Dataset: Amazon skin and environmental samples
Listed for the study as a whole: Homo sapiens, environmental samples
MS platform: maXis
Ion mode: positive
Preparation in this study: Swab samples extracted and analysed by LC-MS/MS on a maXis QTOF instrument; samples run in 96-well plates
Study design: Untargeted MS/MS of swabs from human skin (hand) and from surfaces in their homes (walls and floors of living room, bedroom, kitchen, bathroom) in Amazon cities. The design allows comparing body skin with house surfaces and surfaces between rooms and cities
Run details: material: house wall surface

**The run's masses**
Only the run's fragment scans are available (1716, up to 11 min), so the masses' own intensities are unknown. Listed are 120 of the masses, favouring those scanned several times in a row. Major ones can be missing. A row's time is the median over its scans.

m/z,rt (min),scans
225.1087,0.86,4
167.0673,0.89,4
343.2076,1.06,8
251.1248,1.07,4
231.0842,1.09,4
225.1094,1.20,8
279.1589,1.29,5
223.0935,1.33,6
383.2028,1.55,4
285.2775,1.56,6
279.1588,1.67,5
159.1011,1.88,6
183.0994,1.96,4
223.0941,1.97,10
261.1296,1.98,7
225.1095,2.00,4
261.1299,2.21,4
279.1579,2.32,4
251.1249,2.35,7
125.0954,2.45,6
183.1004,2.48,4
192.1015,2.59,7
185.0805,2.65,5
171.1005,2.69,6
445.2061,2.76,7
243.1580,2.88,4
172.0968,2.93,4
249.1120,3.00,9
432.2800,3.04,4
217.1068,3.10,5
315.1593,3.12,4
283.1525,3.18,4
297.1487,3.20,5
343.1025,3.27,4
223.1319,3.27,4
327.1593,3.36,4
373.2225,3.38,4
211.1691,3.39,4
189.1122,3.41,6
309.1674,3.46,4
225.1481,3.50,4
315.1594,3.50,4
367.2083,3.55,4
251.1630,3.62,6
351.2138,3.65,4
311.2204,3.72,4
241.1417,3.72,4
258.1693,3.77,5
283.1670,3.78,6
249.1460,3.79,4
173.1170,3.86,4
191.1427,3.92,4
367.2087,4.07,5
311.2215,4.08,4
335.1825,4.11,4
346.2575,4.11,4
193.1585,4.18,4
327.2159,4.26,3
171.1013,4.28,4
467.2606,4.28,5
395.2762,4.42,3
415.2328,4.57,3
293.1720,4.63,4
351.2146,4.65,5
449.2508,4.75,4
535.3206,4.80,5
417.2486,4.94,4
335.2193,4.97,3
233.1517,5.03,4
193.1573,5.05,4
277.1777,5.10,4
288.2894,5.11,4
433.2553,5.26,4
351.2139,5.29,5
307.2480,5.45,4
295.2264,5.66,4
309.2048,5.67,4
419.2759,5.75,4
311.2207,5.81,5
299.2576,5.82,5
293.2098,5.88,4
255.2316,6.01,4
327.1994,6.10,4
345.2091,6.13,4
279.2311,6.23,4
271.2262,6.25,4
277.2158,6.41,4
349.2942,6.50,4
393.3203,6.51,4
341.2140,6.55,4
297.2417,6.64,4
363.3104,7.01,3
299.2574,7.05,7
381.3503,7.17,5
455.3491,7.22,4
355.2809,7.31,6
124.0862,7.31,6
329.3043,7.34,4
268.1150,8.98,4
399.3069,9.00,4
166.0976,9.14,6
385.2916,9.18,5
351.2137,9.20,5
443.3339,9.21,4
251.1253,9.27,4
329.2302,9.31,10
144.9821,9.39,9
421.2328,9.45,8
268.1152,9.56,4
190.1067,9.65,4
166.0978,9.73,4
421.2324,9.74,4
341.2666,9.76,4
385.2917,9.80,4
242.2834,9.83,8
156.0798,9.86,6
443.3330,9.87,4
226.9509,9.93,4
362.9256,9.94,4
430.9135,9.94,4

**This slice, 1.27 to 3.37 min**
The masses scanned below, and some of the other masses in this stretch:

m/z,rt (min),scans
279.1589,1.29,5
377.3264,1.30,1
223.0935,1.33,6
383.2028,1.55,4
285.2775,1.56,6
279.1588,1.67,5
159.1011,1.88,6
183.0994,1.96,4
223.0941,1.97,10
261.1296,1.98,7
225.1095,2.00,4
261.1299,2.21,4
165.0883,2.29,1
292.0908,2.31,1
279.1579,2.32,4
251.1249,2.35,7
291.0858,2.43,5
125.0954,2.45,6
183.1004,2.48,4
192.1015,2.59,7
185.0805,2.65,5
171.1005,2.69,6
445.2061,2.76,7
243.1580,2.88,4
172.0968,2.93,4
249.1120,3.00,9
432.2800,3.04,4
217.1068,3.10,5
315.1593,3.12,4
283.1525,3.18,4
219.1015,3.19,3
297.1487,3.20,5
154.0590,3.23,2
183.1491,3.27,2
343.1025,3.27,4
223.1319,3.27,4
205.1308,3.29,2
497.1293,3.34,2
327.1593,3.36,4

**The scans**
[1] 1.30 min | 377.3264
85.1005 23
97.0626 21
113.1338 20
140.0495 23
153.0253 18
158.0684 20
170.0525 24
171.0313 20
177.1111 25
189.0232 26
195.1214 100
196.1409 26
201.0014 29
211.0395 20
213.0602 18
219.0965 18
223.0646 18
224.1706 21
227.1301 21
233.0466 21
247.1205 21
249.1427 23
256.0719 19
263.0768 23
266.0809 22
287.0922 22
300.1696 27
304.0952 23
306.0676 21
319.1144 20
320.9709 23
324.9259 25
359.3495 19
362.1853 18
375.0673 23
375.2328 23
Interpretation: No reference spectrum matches. No formula scored well. Low-mass fragments fit 85.1005 C6H13+.

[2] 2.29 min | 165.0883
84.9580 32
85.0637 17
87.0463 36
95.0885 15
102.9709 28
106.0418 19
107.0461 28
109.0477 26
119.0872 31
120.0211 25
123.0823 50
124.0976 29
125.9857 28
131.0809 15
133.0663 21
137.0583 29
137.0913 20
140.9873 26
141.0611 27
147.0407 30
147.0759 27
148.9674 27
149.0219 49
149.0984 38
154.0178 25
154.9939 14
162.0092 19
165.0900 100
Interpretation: Best ion formula, uncertain: C8H14NaO2+. A better scan would help confirm this. Some main peaks are unassigned, so the spectrum may be mixed.

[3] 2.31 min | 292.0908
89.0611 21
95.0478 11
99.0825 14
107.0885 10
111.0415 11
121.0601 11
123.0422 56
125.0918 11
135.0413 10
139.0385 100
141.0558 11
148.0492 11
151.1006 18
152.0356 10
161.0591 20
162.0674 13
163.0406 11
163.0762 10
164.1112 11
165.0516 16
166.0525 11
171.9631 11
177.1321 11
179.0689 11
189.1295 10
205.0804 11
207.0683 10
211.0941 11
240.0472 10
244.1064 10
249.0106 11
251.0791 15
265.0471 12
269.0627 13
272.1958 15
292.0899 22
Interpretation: Best ion formula, uncertain: C15H15O6+. What was isolated is the M+1 isotope of that ion.

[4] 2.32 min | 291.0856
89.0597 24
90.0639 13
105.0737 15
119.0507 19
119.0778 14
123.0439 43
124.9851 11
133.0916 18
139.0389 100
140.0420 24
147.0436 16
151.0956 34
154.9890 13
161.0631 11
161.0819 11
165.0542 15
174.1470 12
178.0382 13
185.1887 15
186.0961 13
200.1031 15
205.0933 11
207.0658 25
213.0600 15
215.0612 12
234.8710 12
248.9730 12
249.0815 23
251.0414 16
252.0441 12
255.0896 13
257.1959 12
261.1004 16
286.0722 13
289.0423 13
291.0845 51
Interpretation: The ion is C15H15O6+. Some main peaks are unassigned, so the spectrum may be mixed.

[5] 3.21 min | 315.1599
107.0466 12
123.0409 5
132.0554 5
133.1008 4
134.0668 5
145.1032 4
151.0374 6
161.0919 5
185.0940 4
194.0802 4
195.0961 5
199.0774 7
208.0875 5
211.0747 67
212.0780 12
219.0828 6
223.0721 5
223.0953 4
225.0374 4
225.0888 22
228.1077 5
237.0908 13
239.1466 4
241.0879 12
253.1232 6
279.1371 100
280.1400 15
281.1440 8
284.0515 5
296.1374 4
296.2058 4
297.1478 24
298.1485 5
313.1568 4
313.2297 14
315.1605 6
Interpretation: The ion is C19H23O4+. A better scan would help confirm this. (p = 0.94).
Peaks:
  133.1008 C10H13+
  211.0747 C14H11O2+
  223.0953 C12H15O4+ (C7H8 lost)
  237.0908 C16H13O2+
  253.1232 C17H17O2+ (C2H6O2 lost)
  279.1371 C19H19O2+ (2 H2O lost)
  297.1478 C19H21O3+ (H2O lost)

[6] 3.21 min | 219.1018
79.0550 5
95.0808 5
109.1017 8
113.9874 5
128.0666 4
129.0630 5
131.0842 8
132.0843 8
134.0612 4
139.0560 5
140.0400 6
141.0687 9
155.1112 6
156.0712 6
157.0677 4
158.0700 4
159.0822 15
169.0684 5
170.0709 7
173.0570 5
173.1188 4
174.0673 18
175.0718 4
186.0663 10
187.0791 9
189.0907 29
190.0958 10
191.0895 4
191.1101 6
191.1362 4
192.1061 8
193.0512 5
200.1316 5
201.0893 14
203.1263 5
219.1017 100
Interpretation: The ion is C13H15O3+.

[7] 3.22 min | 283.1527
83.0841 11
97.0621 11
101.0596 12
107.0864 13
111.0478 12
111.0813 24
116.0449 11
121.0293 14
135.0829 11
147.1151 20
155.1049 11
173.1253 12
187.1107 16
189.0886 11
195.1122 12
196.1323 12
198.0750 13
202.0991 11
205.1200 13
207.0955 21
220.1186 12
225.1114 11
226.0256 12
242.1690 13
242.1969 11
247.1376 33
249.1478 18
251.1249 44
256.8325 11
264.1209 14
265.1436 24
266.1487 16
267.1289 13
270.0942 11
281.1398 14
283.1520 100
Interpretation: Best ion formula, uncertain: C15H23O5+. A better scan would help confirm this.

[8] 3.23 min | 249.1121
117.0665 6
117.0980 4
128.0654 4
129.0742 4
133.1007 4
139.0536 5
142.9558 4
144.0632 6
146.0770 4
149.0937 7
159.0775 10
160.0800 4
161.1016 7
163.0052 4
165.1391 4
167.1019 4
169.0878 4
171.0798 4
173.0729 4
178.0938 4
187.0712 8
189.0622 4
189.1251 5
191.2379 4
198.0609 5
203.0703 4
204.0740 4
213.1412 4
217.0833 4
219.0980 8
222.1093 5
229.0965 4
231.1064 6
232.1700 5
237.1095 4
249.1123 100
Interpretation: Best ion formula, uncertain: C14H17O4+.

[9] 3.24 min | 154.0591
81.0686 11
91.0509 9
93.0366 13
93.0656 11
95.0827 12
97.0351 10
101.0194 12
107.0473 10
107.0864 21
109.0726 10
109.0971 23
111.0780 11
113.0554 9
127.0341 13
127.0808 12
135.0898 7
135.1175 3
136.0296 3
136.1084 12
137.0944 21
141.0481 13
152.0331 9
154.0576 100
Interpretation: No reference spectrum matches. No formula scored well.

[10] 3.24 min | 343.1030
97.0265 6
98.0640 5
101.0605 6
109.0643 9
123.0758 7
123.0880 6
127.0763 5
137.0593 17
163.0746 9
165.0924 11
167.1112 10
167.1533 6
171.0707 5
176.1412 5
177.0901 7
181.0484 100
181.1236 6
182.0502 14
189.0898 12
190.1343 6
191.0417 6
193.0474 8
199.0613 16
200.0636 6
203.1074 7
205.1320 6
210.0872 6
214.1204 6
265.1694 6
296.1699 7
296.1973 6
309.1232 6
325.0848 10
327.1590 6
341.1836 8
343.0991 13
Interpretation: C15H19O9+; most likely C15H18O9 as [M+H]+. No structure assigned. (p = 0.71).
Peaks:
  101.0605 C5H9O2+
  109.0643 C7H9O+
  127.0763 C7H11O2+
  137.0593 C8H9O2+
  163.0746 C10H11O2+
  177.0901 C11H13O2+
  181.0484 C9H9O4+
  189.0898 C12H13O2+
  199.0613 C9H11O5+
  203.1074 C13H15O2+
  343.0991 C15H19O9+ precursor

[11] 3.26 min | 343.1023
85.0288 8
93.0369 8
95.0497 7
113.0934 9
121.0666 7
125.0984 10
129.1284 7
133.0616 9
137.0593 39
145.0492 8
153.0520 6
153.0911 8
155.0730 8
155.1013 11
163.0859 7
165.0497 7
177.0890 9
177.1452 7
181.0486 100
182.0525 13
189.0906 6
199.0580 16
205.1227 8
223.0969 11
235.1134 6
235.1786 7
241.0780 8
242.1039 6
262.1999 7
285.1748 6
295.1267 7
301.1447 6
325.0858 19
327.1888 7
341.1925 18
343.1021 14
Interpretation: Best ion formula, uncertain: C15H19O9+. (p = 0.79).
Peaks:
  85.0288 C4H5O2+
  95.0497 C6H7O+
  137.0593 C8H9O2+
  145.0492 C6H9O4+
  153.0911 C9H13O2+
  181.0486 C9H9O4+
  189.0906 C12H13O2+
  223.0969 C12H15O4+
  343.1021 C15H19O9+ precursor

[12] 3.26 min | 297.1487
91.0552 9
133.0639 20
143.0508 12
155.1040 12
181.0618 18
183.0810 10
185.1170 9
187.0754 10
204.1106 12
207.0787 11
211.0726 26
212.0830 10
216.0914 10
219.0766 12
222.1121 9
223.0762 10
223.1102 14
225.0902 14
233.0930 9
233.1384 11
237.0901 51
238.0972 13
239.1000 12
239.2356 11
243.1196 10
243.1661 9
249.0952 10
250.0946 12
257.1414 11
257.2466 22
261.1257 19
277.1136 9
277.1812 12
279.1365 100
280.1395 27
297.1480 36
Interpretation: C19H21O3+; most likely C19H20O3 as [M+H]+. No structure assigned.

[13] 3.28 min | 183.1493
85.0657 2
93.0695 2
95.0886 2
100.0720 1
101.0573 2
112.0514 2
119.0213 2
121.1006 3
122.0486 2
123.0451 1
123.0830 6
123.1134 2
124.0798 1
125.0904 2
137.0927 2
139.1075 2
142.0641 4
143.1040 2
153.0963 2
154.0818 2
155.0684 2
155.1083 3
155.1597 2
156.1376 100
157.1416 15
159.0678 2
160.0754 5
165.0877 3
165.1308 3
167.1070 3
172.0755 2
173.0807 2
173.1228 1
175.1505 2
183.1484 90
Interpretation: C10H19N2O+; most likely C10H18N2O as [M+H]+. No structure assigned. A better scan would help confirm this. (p = 0.86).
Peaks:
  156.1376 C9H18NO+ (HCN lost)
  183.1484 C10H19N2O+ precursor

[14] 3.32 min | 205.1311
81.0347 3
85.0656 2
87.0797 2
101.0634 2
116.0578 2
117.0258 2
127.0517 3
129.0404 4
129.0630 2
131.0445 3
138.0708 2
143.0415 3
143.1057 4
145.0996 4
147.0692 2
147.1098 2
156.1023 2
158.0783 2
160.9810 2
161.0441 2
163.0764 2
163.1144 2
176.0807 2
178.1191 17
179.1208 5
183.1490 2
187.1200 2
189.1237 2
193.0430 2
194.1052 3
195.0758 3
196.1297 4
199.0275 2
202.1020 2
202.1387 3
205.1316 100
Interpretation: The ion is C10H18N2NaO+. This ion alone may not settle the call.

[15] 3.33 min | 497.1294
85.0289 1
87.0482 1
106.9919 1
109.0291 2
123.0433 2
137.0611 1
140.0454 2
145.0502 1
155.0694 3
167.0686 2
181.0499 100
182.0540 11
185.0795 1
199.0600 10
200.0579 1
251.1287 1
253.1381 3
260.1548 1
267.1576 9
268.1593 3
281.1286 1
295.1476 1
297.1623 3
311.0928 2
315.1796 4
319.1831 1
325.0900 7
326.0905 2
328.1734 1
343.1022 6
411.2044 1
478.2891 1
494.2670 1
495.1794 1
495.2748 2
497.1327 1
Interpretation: C22H25O13+; most likely C22H24O13 as [M+H]+. No structure assigned. (p = 0.97). Class: Tannins.
Possible structures for C22H24O13 [M+H]+ (probability):
  COc1cc(C(=O)OCC2OC(Oc3ccc(O)c(C(=O)O)c3)C(O)C(O)C2O)cc(OC)c1O 24%
  none of these 76%
Peaks:
  181.0499 C9H9O4+
  199.0600 C9H11O5+
  325.0900 C15H17O8+
  343.1022 C15H19O9+
  497.1327 C22H25O13+ precursor

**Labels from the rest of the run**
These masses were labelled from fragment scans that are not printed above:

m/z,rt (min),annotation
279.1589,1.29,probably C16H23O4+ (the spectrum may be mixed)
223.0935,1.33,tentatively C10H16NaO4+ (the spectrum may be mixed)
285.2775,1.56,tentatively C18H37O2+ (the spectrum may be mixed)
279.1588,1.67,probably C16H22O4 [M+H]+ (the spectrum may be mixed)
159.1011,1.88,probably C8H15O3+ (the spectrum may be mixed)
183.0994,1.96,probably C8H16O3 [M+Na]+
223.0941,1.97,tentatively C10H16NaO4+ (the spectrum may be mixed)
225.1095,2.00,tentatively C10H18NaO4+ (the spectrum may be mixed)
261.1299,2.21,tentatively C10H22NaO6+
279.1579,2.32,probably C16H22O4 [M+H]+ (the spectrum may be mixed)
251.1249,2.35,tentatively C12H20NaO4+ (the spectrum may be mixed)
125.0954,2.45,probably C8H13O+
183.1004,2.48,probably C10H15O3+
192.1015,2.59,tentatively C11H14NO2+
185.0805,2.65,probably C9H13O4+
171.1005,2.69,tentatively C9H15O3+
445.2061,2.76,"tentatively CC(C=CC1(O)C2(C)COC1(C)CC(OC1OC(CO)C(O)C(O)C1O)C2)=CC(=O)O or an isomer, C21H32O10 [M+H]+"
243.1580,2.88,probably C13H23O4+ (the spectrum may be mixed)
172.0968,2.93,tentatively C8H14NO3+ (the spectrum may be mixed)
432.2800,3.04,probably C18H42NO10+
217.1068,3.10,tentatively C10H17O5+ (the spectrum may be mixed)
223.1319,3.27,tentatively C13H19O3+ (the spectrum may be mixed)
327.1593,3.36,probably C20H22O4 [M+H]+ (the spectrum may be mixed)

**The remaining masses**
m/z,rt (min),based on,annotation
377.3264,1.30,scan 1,unknown
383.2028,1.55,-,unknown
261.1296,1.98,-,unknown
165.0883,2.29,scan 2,tentatively C8H14NaO2+ (the spectrum may be mixed)
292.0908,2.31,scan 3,perhaps an isotope peak of C15H15O6+
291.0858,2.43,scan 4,probably C15H15O6+ (the spectrum may be mixed)
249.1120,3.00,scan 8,tentatively C14H17O4+
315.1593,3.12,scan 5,probably C19H23O4+
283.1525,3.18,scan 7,tentatively C15H23O5+
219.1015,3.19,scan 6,probably C13H15O3+
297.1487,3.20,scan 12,probably C19H20O3 [M+H]+
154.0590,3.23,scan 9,unknown
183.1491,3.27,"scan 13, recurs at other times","probably C10H18N2O [M+H]+ (perhaps background, or a peak's tail)"
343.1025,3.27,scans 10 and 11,probably C15H18O9 [M+H]+
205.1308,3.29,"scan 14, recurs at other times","probably C10H18N2NaO+ (perhaps background, or a peak's tail)"
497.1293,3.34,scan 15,probably C22H24O13 [M+H]+